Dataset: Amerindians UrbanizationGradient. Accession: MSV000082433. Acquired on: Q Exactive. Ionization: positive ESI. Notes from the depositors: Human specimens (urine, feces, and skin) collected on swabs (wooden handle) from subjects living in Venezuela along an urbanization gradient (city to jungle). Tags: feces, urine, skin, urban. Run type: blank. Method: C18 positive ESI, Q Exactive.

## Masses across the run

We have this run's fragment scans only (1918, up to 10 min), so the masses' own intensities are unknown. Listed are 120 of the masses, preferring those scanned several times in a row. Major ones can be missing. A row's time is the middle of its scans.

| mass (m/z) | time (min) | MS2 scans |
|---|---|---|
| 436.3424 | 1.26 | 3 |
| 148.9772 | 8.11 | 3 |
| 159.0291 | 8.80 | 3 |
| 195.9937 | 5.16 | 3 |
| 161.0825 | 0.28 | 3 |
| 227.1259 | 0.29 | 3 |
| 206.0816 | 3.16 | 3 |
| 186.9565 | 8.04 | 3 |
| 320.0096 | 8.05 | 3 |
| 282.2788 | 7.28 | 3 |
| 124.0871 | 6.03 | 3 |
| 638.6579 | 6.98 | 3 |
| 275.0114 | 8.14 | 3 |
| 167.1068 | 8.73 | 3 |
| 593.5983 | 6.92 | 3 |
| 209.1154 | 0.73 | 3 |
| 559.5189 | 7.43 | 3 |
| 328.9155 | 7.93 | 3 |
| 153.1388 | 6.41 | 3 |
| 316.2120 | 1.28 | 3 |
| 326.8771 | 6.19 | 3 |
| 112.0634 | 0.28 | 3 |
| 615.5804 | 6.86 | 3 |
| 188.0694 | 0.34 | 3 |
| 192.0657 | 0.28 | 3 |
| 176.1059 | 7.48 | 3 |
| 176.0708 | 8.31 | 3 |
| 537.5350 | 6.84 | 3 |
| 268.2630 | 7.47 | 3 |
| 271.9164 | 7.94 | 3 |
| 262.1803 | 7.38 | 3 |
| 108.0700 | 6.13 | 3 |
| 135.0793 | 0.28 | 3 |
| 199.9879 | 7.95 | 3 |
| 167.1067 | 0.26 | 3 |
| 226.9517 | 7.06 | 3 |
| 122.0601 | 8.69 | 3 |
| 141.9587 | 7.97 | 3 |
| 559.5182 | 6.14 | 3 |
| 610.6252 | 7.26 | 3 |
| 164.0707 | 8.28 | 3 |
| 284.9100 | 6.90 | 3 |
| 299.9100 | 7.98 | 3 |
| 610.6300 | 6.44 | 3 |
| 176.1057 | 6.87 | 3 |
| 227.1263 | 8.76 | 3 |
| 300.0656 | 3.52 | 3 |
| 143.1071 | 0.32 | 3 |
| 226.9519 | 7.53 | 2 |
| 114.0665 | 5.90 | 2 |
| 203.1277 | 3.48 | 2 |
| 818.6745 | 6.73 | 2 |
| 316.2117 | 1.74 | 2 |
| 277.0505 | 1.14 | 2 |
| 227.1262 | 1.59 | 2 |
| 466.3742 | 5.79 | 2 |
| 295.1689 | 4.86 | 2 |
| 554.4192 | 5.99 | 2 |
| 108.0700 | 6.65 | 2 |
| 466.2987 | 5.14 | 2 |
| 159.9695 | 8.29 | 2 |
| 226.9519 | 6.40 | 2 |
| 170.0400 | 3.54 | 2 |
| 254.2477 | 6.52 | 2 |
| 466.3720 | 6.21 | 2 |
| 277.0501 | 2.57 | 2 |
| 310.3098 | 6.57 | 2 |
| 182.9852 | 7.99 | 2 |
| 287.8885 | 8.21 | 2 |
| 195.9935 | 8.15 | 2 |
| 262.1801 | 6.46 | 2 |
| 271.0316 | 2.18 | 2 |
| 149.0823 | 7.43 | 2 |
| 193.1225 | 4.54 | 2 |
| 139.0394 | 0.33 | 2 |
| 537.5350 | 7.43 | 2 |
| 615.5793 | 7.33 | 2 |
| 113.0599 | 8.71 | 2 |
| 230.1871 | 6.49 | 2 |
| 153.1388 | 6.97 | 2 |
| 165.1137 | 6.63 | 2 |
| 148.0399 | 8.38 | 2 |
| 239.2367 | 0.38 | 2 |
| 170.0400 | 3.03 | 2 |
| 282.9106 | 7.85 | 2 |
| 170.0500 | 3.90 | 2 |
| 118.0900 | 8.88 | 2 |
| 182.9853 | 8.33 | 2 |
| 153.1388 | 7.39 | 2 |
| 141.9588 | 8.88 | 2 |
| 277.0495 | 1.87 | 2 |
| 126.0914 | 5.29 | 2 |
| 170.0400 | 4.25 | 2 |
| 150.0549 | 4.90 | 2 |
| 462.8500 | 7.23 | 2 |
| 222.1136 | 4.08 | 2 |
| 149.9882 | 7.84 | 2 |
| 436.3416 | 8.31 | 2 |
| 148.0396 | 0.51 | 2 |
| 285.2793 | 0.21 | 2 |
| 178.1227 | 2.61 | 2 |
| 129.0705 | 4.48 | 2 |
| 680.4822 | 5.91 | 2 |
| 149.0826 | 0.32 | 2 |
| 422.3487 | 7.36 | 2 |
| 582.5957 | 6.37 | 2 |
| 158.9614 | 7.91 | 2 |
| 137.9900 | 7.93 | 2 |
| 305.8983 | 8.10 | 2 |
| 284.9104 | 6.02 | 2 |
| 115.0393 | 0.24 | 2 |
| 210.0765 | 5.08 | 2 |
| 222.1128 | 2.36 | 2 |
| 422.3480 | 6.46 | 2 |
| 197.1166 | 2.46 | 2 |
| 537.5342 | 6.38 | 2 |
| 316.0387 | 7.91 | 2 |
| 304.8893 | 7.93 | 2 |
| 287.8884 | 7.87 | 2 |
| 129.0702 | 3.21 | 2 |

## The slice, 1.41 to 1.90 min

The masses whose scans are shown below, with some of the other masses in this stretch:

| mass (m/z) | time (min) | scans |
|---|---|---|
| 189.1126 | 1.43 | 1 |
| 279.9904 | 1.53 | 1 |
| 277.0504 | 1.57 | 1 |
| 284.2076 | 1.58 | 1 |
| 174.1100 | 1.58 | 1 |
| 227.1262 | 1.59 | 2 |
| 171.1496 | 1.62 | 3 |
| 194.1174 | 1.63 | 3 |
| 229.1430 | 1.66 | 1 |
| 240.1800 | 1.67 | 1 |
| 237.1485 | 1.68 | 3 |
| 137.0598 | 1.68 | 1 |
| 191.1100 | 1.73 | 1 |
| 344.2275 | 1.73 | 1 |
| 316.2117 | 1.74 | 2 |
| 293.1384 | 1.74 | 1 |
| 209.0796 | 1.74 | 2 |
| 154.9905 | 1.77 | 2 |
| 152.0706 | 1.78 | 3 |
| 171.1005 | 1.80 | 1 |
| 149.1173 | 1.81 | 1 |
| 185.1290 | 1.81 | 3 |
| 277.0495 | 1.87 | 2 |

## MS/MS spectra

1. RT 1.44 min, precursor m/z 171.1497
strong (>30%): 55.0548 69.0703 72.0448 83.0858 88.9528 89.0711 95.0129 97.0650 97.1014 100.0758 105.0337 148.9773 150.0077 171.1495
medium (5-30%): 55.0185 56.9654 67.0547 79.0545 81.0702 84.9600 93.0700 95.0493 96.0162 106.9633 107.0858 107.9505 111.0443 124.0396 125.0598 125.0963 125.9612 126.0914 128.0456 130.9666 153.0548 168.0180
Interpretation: Likely formula C9H18N2O ([M+H]+, ion C9H19N2O+). A better scan would help confirm this. Estimated probability 0.82.
Chance of each structure for C9H18N2O [M+H]+:
3-Cyclohexyl-1,1-dimethylurea, CN(C)C(=O)NC1CCCCC1 0.19
none of these 0.81
Assigned peaks:
55.0185: C3H3O+
55.0548: C4H7+
67.0547: C5H7+
69.0703: C5H9+
72.0448: C3H6NO+ (C6H13N lost)
79.0545: C6H7+
81.0702: C6H9+ (C3H10N2O lost)
83.0858: C6H11+ (C3H8N2O lost)
89.0711: C3H9N2O+ (C6H10 lost)
93.0700: C7H9+
97.0650: C6H9O+ (C3H10N2 lost)
97.1014: C7H13+ (C2H6N2O lost)
100.0758: C5H10NO+ (C4H9N lost)
107.0858: C8H11+
125.0963: C8H13O+ (CH6N2 lost)
126.0914: C7H12NO+ (C2H7N lost)
171.1495: precursor

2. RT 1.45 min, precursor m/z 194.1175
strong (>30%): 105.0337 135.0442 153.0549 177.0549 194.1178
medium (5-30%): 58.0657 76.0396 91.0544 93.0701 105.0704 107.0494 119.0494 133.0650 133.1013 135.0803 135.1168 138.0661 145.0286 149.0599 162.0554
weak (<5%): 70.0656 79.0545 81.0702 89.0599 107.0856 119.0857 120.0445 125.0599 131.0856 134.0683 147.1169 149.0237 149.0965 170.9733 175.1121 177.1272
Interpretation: Best ion formula, uncertain: C11H16NO2+. Estimated probability 0.57.
Assigned peaks:
58.0657: C3H8N+
70.0656: C4H8N+
76.0396: C2H6NO2+
79.0545: C6H7+
81.0702: C6H9+
91.0544: C7H7+
93.0701: C7H9+
105.0337: C7H5O+ (C4H11NO lost)
105.0704: C8H9+ (C3H7NO2 lost)
107.0494: C7H7O+ (C4H9NO lost)
107.0856: C8H11+ (C3H5NO2 lost)
119.0494: C8H7O+ (C3H9NO lost)
119.0857: C9H11+ (C2H5NO2 lost)
120.0445: C7H6NO+ (C4H10O lost)
125.0599: C7H9O2+ (C4H7N lost)
131.0856: C10H11+ (CH5NO2 lost)
133.0650: C9H9O+ (C2H7NO lost)
133.1013: C10H13+ (CH3NO2 lost)
135.0442: C8H7O2+ (C3H9N lost)
135.0803: C9H11O+ (C2H5NO lost)
135.1168: C10H15+ (CHNO2 lost)
149.0599: C9H9O2+ (C2H7N lost)
149.0965: C10H13O+ (CH3NO lost)
194.1178: precursor

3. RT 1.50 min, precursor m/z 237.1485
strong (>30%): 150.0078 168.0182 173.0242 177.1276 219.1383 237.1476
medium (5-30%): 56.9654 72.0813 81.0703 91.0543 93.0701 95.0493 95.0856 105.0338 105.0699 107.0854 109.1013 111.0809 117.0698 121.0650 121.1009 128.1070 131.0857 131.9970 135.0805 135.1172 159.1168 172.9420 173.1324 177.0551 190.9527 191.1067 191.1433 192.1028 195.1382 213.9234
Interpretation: Ion formula C14H21O3+; adduct and structure open. A better scan would help confirm this. Estimated probability 0.98.
Assigned peaks:
81.0703: C6H9+
91.0543: C7H7+
93.0701: C7H9+
95.0493: C6H7O+
95.0856: C7H11+
105.0338: C7H5O+
105.0699: C8H9+
107.0854: C8H11+
109.1013: C8H13+
111.0809: C7H11O+
117.0698: C9H9+
121.0650: C8H9O+
121.1009: C9H13+
131.0857: C10H11+
135.0805: C9H11O+
135.1172: C10H15+
159.1168: C12H15+ (C2H6O3 lost)
173.1324: C13H17+ (CH2O2 + H2O lost)
177.1276: C12H17O+ (C2H4O2 lost)
191.1067: C12H15O2+ (C2H6O lost)
191.1433: C13H19O+ (CH2O2 lost)
195.1382: C12H19O2+ (C2H2O lost)
219.1383: C14H19O2+ (H2O lost)
237.1476: precursor

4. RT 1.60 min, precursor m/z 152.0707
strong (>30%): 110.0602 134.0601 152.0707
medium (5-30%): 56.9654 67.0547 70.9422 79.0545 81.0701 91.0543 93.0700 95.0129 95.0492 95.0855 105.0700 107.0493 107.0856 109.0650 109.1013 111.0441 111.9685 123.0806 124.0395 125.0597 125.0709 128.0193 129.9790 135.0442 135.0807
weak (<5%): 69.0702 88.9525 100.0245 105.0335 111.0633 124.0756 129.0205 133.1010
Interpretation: Ion formula C8H10NO2+; adduct and structure open. Estimated probability 1.00.
Assigned peaks:
67.0547: C5H7+ (C3H3NO2 lost)
79.0545: C6H7+ (C2H3NO2 lost)
81.0701: C6H9+ (C2HNO2 lost)
91.0543: C7H7+ (CH3NO2 lost)
93.0700: C7H9+ (CHNO2 lost)
95.0129: C5H3O2+ (C3H7N lost)
95.0492: C6H7O+ (C2H3NO lost)
105.0335: C7H5O+ (CH5NO lost)
107.0493: C7H7O+ (CH3NO lost)
109.0650: C7H9O+ (HNCO lost)
110.0602: C6H8NO+ (C2H2O lost)
111.0441: C6H7O2+ (C2H3N lost)
124.0395: C6H6NO2+ (C2H4 lost)
125.0597: C7H9O2+ (HCN lost)
134.0601: C8H8NO+ (H2O lost)
135.0442: C8H7O2+ (NH3 lost)
152.0707: precursor

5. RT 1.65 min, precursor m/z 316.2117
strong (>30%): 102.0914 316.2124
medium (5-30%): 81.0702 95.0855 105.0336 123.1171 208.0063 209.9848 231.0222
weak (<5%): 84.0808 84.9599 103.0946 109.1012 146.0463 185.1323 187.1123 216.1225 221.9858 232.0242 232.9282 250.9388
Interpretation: [M+H]+ of C16H29NO5; a weak lead is COC(=O)CCC(=O)OCCN1C(C)(C)CC(O)CC1(C)C or something close to it. A better scan would help confirm this. Estimated probability 0.51.
Chance of each structure for C16H29NO5 [M+H]+:
COC(=O)CCC(=O)OCCN1C(C)(C)CC(O)CC1(C)C 0.36
C=C(CC(=O)OC)OOCCN1C(C)(C)CC(O)CC1(C)C 0.04
none of these 0.60
Assigned peaks:
81.0702: C6H9+
95.0855: C7H11+
102.0914: C5H12NO+
105.0336: C7H5O+
123.1171: C9H15+
316.2124: precursor

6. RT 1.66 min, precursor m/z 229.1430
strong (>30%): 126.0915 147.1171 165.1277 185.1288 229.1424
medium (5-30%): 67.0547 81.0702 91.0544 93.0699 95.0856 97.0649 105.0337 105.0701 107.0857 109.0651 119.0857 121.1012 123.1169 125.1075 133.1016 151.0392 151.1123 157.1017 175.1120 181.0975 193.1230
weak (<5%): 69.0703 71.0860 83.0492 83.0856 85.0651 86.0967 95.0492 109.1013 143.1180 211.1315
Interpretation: A weak lead: FA 12:2;O2, C12H20O4, [M+H]+. Estimated probability 0.53.
Assigned peaks:
67.0547: C5H7+
69.0703: C5H9+
81.0702: C6H9+
83.0492: C5H7O+
83.0856: C6H11+
85.0651: C5H9O+
91.0544: C7H7+
93.0699: C7H9+
95.0856: C7H11+
97.0649: C6H9O+
105.0337: C7H5O+
105.0701: C8H9+
107.0857: C8H11+
109.0651: C7H9O+
109.1013: C8H13+
119.0857: C9H11+
121.1012: C9H13+
123.1169: C9H15+
133.1016: C10H13+
147.1171: C11H15+
151.1123: C10H15O+ (C2H6O3 lost)
157.1017: C12H13+
165.1277: C11H17O+ (CH2O2 + H2O lost)
175.1120: C12H15O+ (3 H2O lost)
193.1230: C12H17O2+ (2 H2O lost)
229.1424: precursor

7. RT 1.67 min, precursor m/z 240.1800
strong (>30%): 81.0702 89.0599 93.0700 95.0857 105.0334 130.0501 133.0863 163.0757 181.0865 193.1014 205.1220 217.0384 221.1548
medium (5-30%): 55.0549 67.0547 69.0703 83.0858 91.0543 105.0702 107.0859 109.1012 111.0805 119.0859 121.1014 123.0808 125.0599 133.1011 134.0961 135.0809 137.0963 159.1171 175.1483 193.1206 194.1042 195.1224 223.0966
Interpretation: Best ion formula, uncertain: C10H26NO5+. A better scan would help confirm this.

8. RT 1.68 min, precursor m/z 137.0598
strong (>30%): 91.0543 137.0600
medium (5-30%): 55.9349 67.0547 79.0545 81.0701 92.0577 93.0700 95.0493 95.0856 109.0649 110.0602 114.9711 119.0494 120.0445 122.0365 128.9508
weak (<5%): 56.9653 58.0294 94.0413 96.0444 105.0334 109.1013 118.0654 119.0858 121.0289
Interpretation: Ion formula C8H9O2+; adduct and structure open. Estimated probability 1.00.
Assigned peaks:
67.0547: C5H7+ (C3H2O2 lost)
79.0545: C6H7+ (C2H2O2 lost)
81.0701: C6H9+ (C2O2 lost)
91.0543: C7H7+ (CH2O2 lost)
93.0700: C7H9+ (CO2 lost)
95.0493: C6H7O+ (C2H2O lost)
105.0334: C7H5O+ (CH4O lost)
109.0649: C7H9O+ (CO lost)
119.0494: C8H7O+ (H2O lost)
121.0289: C7H5O2+ (CH4 lost)
137.0600: precursor

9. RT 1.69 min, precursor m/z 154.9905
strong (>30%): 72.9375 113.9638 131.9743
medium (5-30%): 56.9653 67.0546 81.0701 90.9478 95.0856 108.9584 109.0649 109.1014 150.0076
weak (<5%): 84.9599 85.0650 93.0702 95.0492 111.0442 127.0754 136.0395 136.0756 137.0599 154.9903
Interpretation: Likely inorganic or metal-containing ion. Estimated probability 0.80.

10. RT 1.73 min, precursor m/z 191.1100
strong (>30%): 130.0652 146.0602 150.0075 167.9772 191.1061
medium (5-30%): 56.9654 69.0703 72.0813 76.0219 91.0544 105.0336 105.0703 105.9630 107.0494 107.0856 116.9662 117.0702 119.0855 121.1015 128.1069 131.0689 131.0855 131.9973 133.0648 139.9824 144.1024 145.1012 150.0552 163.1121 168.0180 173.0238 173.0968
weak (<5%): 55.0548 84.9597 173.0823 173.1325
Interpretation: Best ion formula, uncertain: C9H19O2S+. A better scan would help confirm this. Some main peaks are unassigned, so the spectrum may be mixed.

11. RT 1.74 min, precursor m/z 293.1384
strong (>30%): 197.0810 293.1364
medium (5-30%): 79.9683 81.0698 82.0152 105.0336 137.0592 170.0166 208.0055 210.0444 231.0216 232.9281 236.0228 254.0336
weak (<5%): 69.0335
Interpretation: Best ion formula, uncertain: C16H21O5+. This ion alone may not settle the call. Estimated probability 0.59.
Assigned peaks:
69.0335: C4H5O+
81.0698: C6H9+
105.0336: C7H5O+
137.0592: C8H9O2+
197.0810: C10H13O4+ (C6H8O lost)
293.1364: precursor

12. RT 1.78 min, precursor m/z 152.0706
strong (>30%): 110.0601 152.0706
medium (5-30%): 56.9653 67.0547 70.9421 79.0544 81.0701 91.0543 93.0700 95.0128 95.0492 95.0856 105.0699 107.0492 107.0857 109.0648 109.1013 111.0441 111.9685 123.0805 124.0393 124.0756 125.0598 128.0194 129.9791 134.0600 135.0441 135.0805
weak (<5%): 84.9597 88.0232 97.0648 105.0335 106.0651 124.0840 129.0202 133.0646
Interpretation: Ion formula C8H10NO2+; adduct and structure open. Estimated probability 1.00.
Assigned peaks:
67.0547: C5H7+ (C3H3NO2 lost)
79.0544: C6H7+ (C2H3NO2 lost)
81.0701: C6H9+ (C2HNO2 lost)
91.0543: C7H7+ (CH3NO2 lost)
93.0700: C7H9+ (CHNO2 lost)
95.0128: C5H3O2+ (C3H7N lost)
95.0492: C6H7O+ (C2H3NO lost)
97.0648: C6H9O+ (C2HNO lost)
105.0335: C7H5O+ (CH5NO lost)
106.0651: C7H8N+ (CH2O2 lost)
107.0492: C7H7O+ (CH3NO lost)
109.0648: C7H9O+ (HNCO lost)
110.0601: C6H8NO+ (C2H2O lost)
111.0441: C6H7O2+ (C2H3N lost)
124.0393: C6H6NO2+ (C2H4 lost)
124.0756: C7H10NO+ (CO lost)
125.0598: C7H9O2+ (HCN lost)
134.0600: C8H8NO+ (H2O lost)
135.0441: C8H7O2+ (NH3 lost)
152.0706: precursor

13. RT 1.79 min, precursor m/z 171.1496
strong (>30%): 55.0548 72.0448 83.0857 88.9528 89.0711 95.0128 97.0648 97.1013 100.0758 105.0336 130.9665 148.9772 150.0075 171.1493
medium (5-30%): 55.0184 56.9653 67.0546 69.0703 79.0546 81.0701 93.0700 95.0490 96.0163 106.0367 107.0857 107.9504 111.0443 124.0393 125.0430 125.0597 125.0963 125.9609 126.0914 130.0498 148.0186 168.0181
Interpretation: Best ion formula, uncertain: C9H19N2O+. A better scan would help confirm this.

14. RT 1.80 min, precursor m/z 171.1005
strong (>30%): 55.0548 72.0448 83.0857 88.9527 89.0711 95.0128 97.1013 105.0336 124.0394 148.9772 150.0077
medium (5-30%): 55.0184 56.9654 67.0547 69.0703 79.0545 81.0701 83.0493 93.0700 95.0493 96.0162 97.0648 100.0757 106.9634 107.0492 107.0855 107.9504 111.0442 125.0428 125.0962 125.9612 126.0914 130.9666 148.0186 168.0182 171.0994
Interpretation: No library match. Formula: undetermined. Precursor loses CH2O2 to 125.0962, CH2O2 + H2O to 107.0855, C2H2O3 to 97.1013. Fragments with one fitting formula: 126.0914 C7H12NO+, 125.0962 C8H13O+, 111.0442 C6H7O2+, 107.0855 C8H11+, 100.0757 C5H10NO+, 97.1013 C7H13+, 97.0648 C6H9O+, 95.0493 C6H7O+, 93.0700 C7H9+, 83.0857 C6H11+, 83.0493 C5H7O+, 81.0701 C6H9+, 79.0545 C6H7+, 69.0703 C5H9+, 67.0547 C5H7+, 55.0548 C4H7+, 55.0184 C3H3O+.

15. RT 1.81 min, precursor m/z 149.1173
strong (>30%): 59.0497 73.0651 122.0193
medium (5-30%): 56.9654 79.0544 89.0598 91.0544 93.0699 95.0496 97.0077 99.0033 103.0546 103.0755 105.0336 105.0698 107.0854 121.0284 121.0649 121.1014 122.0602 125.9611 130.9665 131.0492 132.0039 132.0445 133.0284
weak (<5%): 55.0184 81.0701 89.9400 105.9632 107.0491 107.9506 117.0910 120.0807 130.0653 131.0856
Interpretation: Likely formula C7H16O3 ([M+H]+, ion C7H17O3+).

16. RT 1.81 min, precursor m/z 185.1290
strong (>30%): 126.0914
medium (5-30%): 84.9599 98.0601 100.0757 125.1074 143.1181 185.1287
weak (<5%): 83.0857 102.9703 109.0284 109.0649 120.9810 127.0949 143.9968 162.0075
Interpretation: Likely formula C9H16N2O2 ([M+H]+, ion C9H17N2O2+). Estimated probability 0.87.
Chance of each structure for C9H16N2O2 [M+H]+:
N-[3-(2-oxopyrrolidin-1-yl)propyl]acetamide, CC(=O)NCCCN1CCCC1=O 0.51
none of these 0.49
Assigned peaks:
83.0857: C6H11+
98.0601: C5H8NO+ (C4H9NO lost)
100.0757: C5H10NO+ (C4H7NO lost)
125.1074: C7H13N2+ (C2H4O2 lost)
126.0914: C7H12NO+ (C2H5NO lost)
143.1181: C7H15N2O+ (C2H2O lost)
185.1287: precursor

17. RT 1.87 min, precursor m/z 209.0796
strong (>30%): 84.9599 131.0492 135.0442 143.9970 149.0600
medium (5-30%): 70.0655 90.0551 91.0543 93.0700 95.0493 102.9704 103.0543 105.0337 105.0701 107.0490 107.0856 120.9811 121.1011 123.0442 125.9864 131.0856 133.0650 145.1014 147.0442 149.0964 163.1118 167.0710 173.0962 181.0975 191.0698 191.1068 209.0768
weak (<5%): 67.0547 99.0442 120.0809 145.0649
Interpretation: Best ion formula, uncertain: C9H14NaO4+. This ion alone may not settle the call. Some main peaks are unassigned, so the spectrum may be mixed.

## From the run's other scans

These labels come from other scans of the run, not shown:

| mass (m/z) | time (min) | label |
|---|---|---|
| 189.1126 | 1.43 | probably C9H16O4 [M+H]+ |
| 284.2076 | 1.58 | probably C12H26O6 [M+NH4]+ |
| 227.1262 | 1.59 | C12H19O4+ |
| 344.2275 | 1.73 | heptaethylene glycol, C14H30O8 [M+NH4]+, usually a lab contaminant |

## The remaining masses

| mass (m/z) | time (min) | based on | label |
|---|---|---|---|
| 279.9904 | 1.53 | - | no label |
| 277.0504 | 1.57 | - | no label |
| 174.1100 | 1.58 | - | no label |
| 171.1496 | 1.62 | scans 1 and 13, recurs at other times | probably C9H18N2O [M+H]+ (perhaps background, or a peak's tail) |
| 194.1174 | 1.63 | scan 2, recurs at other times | tentatively C11H16NO2+ (perhaps background, or a peak's tail) |
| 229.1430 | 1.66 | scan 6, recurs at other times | tentatively FA 12:2;O2, C12H20O4 [M+H]+ (perhaps background, or a peak's tail) |
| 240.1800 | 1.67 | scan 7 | tentatively C10H26NO5+ |
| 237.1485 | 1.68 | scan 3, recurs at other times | probably C14H21O3+ (perhaps background, or a peak's tail) |
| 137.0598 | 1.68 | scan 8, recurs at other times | C8H9O2+ (perhaps background, or a peak's tail) |
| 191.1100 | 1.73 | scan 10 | tentatively C9H19O2S+ (the spectrum may be mixed) |
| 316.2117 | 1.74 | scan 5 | tentatively COC(=O)CCC(=O)OCCN1C(C)(C)CC(O)CC1(C)C or an isomer, C16H29NO5 [M+H]+, usually a lab contaminant |
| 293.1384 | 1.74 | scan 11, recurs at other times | tentatively C16H21O5+ (perhaps background, or a peak's tail) |
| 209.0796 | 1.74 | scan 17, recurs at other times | tentatively C9H14NaO4+ (the spectrum may be mixed) (perhaps background, or a peak's tail) |
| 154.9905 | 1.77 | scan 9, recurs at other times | probably an inorganic or metal-containing ion (perhaps background, or a peak's tail) |
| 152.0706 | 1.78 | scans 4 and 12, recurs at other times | C8H10NO2+ (perhaps background, or a peak's tail) |
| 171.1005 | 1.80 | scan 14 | no label |
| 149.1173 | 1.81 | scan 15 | probably C7H16O3 [M+H]+ |
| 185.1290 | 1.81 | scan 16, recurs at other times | probably C9H16N2O2 [M+H]+ (perhaps background, or a peak's tail) |
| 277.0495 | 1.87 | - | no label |